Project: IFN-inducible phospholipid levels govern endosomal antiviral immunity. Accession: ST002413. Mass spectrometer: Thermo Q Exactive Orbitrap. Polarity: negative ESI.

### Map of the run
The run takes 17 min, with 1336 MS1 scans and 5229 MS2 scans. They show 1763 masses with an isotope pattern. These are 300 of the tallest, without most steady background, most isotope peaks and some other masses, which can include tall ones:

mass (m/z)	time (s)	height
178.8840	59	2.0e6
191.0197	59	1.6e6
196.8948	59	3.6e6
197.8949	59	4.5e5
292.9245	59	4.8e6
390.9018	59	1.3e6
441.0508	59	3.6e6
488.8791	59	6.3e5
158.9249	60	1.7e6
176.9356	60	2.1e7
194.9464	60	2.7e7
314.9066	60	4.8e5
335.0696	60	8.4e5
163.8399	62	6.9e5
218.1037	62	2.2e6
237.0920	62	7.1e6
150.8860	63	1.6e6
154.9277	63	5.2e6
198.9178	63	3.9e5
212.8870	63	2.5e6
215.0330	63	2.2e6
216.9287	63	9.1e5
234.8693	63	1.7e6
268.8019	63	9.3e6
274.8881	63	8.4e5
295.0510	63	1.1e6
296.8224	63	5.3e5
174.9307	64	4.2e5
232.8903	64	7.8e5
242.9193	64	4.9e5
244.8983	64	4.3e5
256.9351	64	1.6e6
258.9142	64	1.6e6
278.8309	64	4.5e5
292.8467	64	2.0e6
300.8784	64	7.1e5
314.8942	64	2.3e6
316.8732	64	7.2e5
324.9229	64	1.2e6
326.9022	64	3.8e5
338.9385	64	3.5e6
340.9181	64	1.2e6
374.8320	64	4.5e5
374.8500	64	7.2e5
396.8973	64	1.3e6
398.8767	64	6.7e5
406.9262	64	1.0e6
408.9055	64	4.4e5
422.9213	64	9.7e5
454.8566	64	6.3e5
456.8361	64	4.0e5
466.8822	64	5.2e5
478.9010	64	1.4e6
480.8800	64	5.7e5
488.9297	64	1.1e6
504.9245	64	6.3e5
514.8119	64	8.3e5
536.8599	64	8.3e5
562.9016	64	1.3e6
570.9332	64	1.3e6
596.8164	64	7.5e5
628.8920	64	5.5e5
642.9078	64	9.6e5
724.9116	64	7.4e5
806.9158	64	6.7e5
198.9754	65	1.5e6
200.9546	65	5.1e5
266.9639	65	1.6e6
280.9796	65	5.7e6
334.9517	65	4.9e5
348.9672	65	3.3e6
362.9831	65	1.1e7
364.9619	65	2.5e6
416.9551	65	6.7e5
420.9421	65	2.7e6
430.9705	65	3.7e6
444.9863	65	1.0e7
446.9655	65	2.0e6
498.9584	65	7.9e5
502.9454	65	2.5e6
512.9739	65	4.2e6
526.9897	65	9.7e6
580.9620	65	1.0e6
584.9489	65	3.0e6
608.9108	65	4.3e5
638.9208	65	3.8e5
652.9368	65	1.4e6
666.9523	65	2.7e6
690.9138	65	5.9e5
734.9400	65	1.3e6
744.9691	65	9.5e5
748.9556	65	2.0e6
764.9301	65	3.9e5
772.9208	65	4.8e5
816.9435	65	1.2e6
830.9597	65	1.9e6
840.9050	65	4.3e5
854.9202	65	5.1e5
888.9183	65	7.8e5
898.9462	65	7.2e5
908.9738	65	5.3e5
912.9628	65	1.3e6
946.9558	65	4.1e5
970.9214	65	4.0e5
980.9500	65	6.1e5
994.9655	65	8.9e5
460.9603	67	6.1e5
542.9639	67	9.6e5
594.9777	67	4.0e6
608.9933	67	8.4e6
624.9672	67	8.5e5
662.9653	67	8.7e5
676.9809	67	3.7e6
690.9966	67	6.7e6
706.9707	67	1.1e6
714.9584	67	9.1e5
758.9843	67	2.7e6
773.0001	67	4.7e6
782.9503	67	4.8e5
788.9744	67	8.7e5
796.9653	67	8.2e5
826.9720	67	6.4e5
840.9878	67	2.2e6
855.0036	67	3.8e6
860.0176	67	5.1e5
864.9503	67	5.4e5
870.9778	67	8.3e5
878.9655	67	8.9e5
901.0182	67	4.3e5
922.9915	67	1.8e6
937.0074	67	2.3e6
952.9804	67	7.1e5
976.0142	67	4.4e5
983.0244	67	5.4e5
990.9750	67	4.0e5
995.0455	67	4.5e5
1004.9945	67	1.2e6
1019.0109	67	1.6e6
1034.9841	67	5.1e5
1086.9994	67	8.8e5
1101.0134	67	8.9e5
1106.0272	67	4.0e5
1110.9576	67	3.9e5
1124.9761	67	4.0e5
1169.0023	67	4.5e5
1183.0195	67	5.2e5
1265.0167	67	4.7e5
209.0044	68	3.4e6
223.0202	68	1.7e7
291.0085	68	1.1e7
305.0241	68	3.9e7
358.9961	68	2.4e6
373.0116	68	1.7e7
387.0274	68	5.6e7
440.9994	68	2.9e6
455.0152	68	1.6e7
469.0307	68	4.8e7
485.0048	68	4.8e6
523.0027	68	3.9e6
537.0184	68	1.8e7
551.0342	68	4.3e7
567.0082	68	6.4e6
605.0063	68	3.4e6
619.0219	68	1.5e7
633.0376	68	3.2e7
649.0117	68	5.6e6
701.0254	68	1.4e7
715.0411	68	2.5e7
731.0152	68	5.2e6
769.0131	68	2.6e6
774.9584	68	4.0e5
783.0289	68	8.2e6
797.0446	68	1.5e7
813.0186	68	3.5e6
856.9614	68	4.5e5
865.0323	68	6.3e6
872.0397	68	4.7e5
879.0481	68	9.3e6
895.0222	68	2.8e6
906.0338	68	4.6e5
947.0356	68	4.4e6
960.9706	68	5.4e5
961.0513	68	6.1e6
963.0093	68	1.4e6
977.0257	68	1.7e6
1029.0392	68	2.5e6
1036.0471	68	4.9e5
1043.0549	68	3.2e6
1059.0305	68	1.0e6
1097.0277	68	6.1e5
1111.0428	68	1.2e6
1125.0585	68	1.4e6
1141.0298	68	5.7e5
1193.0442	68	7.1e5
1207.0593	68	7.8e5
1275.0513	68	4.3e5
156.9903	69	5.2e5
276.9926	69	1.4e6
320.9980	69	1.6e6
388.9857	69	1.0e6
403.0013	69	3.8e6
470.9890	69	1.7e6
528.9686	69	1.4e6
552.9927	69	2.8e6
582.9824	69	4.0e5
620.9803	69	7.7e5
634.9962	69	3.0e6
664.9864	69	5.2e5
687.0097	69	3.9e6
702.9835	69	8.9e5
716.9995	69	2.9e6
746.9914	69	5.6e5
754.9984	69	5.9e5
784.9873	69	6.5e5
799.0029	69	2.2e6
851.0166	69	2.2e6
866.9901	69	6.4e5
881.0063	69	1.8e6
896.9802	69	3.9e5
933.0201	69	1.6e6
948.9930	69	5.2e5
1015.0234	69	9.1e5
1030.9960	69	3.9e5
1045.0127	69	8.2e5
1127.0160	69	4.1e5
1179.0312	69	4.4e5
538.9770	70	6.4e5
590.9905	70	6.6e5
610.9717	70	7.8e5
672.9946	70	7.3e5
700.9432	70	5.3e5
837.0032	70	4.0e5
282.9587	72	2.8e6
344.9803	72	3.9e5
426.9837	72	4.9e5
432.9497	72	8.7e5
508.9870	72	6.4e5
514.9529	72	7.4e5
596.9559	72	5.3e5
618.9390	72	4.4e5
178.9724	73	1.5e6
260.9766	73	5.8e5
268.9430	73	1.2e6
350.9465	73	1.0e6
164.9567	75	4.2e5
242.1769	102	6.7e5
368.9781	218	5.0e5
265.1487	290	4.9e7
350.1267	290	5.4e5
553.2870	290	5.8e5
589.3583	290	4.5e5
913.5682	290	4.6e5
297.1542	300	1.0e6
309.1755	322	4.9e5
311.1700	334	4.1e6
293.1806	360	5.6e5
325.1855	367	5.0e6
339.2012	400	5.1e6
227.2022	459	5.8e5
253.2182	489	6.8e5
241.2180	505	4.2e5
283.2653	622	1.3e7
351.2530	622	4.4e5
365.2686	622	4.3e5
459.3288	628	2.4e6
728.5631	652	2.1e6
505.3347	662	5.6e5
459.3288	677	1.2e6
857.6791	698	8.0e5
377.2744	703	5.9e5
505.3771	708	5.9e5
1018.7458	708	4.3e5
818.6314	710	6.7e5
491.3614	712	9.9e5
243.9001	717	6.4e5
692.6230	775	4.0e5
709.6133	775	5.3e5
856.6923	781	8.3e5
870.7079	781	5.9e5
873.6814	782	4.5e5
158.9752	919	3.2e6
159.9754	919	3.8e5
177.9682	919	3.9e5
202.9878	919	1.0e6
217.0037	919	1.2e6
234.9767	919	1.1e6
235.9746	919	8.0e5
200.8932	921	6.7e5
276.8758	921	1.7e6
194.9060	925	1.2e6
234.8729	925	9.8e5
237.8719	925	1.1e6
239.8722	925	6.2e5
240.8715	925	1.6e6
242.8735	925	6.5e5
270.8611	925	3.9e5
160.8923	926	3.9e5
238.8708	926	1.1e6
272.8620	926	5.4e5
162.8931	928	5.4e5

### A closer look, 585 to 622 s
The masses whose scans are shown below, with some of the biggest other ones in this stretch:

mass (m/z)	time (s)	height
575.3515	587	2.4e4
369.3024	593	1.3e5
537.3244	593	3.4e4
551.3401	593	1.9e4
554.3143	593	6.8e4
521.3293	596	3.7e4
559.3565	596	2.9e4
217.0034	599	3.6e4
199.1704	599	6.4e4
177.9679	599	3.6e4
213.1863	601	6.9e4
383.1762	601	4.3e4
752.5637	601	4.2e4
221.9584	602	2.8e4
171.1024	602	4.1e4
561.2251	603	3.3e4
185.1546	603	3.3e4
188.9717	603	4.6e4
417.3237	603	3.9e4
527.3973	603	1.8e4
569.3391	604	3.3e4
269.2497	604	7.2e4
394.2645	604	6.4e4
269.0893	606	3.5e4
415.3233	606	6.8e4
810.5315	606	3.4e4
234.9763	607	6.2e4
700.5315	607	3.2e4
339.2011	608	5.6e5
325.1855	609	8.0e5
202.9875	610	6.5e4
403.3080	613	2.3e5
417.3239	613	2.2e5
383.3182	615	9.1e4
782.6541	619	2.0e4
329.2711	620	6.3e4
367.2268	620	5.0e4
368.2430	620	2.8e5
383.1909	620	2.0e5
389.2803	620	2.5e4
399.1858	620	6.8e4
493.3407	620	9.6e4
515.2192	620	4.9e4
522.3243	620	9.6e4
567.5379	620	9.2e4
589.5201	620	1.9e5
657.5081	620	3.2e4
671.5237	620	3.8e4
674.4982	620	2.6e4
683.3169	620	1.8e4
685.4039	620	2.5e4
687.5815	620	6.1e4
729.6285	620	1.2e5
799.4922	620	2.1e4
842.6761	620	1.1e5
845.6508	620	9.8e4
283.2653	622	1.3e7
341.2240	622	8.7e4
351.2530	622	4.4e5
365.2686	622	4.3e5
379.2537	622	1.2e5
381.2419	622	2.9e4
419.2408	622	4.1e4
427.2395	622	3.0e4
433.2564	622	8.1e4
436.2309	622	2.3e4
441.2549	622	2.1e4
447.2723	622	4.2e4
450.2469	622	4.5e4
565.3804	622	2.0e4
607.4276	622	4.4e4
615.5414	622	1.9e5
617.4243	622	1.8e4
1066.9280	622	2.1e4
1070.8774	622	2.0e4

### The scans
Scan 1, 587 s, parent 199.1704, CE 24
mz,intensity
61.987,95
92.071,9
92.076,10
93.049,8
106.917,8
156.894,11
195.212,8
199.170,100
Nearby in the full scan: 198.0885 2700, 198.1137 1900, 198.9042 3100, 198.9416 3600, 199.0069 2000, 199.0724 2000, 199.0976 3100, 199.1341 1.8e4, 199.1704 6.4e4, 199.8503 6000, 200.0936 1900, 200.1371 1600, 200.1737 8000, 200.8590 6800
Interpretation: Likely inorganic or metal-containing ion. Confidence 0.80.

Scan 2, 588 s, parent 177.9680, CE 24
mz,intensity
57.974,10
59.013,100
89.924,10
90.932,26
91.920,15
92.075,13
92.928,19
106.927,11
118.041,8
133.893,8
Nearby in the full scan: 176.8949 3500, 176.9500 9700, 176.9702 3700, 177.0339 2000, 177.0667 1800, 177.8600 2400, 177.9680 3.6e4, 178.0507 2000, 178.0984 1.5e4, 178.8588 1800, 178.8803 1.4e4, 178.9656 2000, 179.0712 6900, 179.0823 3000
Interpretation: Likely inorganic or metal-containing ion. Confidence 0.80.

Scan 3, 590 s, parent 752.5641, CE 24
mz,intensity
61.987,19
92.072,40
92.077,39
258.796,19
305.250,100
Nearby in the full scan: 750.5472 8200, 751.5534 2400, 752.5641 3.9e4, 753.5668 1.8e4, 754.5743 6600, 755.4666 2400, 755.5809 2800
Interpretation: Ion formula probably C43H79NO7P-. This scan alone may not settle the call. Confidence 0.74.
Fragment ions: 92.072 = C3H10NO2-; 305.250 = C20H33O2-

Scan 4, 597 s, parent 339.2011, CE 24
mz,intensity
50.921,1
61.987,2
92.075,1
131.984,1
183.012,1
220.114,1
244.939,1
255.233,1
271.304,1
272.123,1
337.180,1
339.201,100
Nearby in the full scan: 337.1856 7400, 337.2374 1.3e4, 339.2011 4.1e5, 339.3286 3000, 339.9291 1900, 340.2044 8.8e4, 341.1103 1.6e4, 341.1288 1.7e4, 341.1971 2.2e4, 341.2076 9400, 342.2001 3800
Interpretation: Ion formula probably C19H31O3S-.

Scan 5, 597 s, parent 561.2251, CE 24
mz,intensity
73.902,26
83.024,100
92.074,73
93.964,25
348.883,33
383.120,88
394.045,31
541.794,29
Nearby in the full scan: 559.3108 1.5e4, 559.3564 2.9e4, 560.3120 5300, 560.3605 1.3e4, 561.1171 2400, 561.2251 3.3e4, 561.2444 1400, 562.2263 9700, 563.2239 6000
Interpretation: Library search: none. Candidate ion formulas, none certain: C32H32ClF2N4O- 0.19; C29H33ClF3N4O2- 0.18.

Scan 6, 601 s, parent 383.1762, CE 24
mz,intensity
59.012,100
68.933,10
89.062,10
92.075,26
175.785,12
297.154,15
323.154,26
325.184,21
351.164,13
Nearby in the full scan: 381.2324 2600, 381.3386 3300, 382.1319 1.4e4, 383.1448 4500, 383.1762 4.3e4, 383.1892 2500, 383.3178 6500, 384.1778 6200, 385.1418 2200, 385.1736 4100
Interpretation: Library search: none. Candidate ion formulas, none certain: C22H24FN2O3- 0.17. Losses from the precursor: C2H4O2 to 323.154.

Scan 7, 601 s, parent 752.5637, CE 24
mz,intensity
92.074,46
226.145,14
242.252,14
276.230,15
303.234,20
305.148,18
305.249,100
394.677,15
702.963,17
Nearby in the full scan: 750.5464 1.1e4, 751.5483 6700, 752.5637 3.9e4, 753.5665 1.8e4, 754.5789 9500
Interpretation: Likely the lipid PE O-38:4 (C43H80NO7P, [M-H]-). This scan alone may not settle the call. Confidence 0.71.
Fragment ions: 226.145 = C12H20NO3-; 303.234 = C20H31O2-; 305.249 = C20H33O2-

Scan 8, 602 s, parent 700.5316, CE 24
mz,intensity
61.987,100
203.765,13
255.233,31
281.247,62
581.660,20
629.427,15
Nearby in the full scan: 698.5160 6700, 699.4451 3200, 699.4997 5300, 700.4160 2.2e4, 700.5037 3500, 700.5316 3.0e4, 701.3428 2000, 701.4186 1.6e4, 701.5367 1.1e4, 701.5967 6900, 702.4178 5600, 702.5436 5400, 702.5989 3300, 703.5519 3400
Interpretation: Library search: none. Candidate ion formulas, none certain: C39H75NO7P- 0.51; C46H70NO4- 0.12. Assuming C39H75NO7P-: peaks explained: 281.247 C18H33O2-, 255.233 C16H31O2-.

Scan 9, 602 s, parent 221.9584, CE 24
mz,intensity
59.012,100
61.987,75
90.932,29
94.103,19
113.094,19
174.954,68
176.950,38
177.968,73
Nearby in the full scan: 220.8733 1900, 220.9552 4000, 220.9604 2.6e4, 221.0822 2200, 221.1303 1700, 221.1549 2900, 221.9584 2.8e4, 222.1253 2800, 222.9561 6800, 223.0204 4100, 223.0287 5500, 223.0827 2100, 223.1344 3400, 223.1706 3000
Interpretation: Likely inorganic or metal-containing ion. Confidence 0.80.

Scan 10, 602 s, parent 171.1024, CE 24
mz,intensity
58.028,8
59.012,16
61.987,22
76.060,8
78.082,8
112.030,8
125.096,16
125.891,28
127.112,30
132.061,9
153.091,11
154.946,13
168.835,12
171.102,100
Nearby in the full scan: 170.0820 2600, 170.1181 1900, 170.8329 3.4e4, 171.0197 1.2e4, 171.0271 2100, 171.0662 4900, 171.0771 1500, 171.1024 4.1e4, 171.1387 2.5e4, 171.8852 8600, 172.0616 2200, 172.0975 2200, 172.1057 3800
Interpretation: Ion formula probably C9H15O3-. The spectrum may be mixed.

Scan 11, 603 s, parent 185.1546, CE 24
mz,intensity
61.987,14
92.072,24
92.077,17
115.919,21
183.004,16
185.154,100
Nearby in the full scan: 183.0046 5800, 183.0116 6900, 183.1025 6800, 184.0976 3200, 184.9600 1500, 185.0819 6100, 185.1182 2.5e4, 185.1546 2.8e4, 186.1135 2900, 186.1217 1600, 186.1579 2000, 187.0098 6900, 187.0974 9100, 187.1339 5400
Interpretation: Ion formula probably C11H21O2-. This scan alone may not settle the call. The spectrum may be mixed.

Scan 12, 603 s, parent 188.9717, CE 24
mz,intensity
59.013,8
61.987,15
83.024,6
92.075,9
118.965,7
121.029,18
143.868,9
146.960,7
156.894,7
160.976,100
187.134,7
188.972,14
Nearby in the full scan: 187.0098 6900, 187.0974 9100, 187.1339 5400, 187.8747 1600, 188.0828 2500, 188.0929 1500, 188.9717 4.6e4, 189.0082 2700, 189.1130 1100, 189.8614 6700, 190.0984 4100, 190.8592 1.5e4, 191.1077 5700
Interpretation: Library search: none. Formula: undetermined. Losses from the precursor: CO to 160.976.

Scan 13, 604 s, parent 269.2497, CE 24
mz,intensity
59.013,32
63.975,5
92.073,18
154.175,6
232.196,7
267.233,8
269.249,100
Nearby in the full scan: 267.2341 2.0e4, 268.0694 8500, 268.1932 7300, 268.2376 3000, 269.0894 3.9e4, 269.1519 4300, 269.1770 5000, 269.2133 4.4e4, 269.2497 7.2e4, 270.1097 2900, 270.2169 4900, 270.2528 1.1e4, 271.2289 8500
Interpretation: Likely formula C17H34O2 ([M-H]-, ion C17H33O2-). The spectrum may be mixed.

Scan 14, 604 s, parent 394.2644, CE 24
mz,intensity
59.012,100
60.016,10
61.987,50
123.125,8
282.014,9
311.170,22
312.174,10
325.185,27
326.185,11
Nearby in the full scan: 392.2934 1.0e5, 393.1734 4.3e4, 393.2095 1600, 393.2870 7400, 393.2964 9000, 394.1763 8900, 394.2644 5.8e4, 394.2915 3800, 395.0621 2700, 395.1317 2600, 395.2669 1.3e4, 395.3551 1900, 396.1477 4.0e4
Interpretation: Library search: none. Candidate ion formulas, none certain: C19H40NO5S- 0.32.

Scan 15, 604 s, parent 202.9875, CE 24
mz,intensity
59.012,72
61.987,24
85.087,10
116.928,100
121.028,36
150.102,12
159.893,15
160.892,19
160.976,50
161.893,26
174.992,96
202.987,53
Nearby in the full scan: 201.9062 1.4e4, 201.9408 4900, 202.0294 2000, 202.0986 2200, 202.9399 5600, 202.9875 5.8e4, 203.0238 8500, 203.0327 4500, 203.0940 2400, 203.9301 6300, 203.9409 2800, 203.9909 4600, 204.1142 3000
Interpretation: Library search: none. Formula: undetermined. Losses from the precursor: CO to 174.992, C2H2O to 160.976.

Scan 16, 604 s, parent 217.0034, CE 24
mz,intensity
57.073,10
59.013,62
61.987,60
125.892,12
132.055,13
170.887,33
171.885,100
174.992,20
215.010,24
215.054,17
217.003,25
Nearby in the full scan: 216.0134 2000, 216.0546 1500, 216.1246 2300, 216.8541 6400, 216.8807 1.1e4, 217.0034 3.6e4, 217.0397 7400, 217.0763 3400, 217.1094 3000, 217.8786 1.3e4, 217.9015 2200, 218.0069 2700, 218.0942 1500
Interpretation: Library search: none. Formula: undetermined. Losses from the precursor: C2H2O to 174.992.

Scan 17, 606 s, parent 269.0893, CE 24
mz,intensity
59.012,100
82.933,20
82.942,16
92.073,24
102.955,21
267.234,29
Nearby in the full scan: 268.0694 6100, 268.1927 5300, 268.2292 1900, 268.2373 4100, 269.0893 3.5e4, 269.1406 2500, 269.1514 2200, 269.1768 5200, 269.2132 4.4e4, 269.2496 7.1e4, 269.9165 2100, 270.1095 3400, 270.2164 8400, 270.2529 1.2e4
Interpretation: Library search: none. Candidate ion formulas, none certain: C10H13N4O5- 0.32. The spectrum may be mixed.

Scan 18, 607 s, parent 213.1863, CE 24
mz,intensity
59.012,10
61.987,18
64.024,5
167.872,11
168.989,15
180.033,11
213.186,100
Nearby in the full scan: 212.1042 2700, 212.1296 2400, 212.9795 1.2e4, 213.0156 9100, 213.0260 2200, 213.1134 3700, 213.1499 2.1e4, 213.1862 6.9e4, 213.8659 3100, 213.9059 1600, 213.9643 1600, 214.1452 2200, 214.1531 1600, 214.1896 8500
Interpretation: Ion formula probably C13H25O2-. This scan alone may not settle the call.

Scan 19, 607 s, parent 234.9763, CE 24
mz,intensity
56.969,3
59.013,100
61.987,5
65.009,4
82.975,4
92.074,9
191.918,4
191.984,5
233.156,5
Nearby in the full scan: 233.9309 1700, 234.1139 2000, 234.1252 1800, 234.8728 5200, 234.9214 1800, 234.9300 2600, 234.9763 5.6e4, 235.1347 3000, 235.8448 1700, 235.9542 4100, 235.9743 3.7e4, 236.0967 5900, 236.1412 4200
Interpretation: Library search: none. Candidate ion formulas, none certain: C3H9O8P2- 0.09.

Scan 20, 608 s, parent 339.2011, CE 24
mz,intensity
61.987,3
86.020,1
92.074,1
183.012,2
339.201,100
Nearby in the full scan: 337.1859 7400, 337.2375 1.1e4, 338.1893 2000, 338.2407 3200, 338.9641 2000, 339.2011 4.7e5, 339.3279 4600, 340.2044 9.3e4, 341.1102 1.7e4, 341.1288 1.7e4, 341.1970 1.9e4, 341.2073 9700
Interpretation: Ion formula probably C19H31O3S-. This scan alone may not settle the call.

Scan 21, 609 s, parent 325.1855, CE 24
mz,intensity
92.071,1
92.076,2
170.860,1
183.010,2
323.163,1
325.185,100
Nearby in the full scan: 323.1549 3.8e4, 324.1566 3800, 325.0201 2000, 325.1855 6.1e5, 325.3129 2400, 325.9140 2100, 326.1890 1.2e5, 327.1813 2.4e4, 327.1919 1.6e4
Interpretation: Composition C18H29O3S-; not identified further. This scan alone may not settle the call.

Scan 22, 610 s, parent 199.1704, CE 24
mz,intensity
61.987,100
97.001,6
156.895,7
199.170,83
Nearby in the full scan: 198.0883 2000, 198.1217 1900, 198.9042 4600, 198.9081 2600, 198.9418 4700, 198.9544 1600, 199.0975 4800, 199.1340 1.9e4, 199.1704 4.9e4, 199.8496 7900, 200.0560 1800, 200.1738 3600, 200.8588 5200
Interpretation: Likely inorganic or metal-containing ion. This scan alone may not settle the call. Confidence 0.78. The spectrum may be mixed.

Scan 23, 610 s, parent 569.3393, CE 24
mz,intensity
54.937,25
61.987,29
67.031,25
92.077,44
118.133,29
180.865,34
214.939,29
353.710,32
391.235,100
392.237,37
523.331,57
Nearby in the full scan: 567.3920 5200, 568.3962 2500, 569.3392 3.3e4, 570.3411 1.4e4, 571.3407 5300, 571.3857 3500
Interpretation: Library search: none. Formula: undetermined. Losses from the precursor: CH2O2 to 523.331.

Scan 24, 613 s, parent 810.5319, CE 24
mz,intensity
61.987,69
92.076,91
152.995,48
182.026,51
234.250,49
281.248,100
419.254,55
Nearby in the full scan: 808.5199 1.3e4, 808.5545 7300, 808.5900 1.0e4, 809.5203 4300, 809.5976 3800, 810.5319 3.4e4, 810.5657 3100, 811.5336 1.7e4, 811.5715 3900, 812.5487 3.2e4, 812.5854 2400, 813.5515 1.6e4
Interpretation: Ion formula probably C44H77NO10P-. Confidence 0.72. Likely class: Glycerophospholipids. This scan alone may not settle the call.
Fragment ions: 152.995 = C3H6O5P-; 281.248 = C18H33O2-

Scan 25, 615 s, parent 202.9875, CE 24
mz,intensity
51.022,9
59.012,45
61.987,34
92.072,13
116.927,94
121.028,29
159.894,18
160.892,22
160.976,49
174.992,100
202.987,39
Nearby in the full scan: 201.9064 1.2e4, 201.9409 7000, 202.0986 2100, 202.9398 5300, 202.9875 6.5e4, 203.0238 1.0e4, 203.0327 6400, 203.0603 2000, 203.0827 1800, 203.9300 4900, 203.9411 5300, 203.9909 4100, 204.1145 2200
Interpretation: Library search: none. Formula: undetermined. Losses from the precursor: CO to 174.992, C2H2O to 160.976.

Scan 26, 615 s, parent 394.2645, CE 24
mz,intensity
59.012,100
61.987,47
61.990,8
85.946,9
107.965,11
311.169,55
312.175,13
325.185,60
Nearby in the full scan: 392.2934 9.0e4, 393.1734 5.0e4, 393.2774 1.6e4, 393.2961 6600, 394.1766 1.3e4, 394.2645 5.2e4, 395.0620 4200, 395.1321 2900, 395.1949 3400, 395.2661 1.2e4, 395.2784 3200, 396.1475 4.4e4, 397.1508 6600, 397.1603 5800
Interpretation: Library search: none. Candidate ion formulas, none certain: C19H40NO5S- 0.10.

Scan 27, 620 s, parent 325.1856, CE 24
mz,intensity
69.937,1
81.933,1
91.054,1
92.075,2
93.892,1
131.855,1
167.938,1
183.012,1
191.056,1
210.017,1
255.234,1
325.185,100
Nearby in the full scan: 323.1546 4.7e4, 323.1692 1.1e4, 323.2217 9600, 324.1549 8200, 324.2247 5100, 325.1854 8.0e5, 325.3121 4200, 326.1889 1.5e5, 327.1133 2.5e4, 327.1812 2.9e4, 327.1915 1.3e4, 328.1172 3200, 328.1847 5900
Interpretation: Composition C18H29O3S-; not identified further. This scan alone may not settle the call.

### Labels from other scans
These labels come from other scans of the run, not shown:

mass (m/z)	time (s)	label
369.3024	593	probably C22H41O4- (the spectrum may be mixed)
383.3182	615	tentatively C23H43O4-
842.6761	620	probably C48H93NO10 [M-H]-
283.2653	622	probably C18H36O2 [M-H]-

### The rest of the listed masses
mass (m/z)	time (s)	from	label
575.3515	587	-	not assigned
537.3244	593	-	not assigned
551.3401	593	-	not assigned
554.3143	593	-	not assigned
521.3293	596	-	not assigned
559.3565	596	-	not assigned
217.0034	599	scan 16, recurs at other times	not assigned (perhaps background, or a peak's tail)
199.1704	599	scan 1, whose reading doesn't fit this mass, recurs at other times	not assigned (perhaps background, or a peak's tail)
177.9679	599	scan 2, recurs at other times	probably an inorganic or metal-containing ion (perhaps background, or a peak's tail)
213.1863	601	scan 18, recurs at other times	tentatively C13H25O2- (perhaps background, or a peak's tail)
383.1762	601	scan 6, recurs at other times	not assigned (perhaps background, or a peak's tail)
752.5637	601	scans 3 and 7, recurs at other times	likely PE O-38:4, C43H80NO7P [M-H]- (perhaps background, or a peak's tail)
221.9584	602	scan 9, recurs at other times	probably an inorganic or metal-containing ion (perhaps background, or a peak's tail)
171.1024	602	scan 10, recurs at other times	tentatively C9H15O3- (the spectrum may be mixed) (perhaps background, or a peak's tail)
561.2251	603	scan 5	not assigned
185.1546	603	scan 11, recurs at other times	tentatively C11H21O2- (the spectrum may be mixed) (perhaps background, or a peak's tail)
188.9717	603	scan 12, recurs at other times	not assigned (perhaps background, or a peak's tail)
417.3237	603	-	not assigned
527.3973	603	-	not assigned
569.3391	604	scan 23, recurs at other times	not assigned (perhaps background, or a peak's tail)
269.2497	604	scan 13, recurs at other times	probably C17H34O2 [M-H]- (the spectrum may be mixed) (perhaps background, or a peak's tail)
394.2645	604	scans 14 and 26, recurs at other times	not assigned (perhaps background, or a peak's tail)
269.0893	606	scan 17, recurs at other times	not assigned (perhaps background, or a peak's tail)
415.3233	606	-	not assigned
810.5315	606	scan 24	tentatively C44H77NO10P-
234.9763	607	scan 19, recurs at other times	not assigned (perhaps background, or a peak's tail)
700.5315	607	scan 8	not assigned
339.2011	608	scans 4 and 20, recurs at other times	tentatively C19H31O3S- (perhaps background, or a peak's tail)
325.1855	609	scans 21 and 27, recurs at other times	probably C18H29O3S- (perhaps background, or a peak's tail)
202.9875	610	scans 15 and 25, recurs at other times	not assigned (perhaps background, or a peak's tail)
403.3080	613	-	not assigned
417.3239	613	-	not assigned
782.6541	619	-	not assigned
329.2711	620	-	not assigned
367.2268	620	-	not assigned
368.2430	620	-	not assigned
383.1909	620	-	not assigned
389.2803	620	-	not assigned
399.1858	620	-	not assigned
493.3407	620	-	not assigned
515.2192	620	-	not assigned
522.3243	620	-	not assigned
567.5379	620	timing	probably [2M-H]- of the molecule that gives 283.2653 (C18H36O2)
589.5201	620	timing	probably [2M+Na-2H]- of the molecule that gives 283.2653 (C18H36O2)
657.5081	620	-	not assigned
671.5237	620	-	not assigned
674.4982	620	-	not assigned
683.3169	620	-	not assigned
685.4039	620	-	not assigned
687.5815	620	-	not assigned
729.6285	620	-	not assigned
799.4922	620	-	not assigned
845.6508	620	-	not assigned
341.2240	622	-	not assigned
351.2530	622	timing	probably [M-H+HCOONa]- of the molecule that gives 283.2653 (C18H36O2)
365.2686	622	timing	probably [M-H+CH3COONa]- of the molecule that gives 283.2653 (C18H36O2)
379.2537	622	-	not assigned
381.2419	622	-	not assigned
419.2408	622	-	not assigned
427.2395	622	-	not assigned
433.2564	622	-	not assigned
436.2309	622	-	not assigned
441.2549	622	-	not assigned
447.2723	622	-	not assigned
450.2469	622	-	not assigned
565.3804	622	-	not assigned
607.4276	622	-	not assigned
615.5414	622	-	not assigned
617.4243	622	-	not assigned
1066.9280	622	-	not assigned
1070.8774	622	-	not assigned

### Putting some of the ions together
- At 622 s, 5 masses probably come from one molecule, C18H36O2: 283.2653 [M-H]-, 351.2530 [M-H+HCOONa]-, 365.2686 [M-H+CH3COONa]-, 567.5379 [2M-H]- and 589.5201 [2M+Na-2H]-.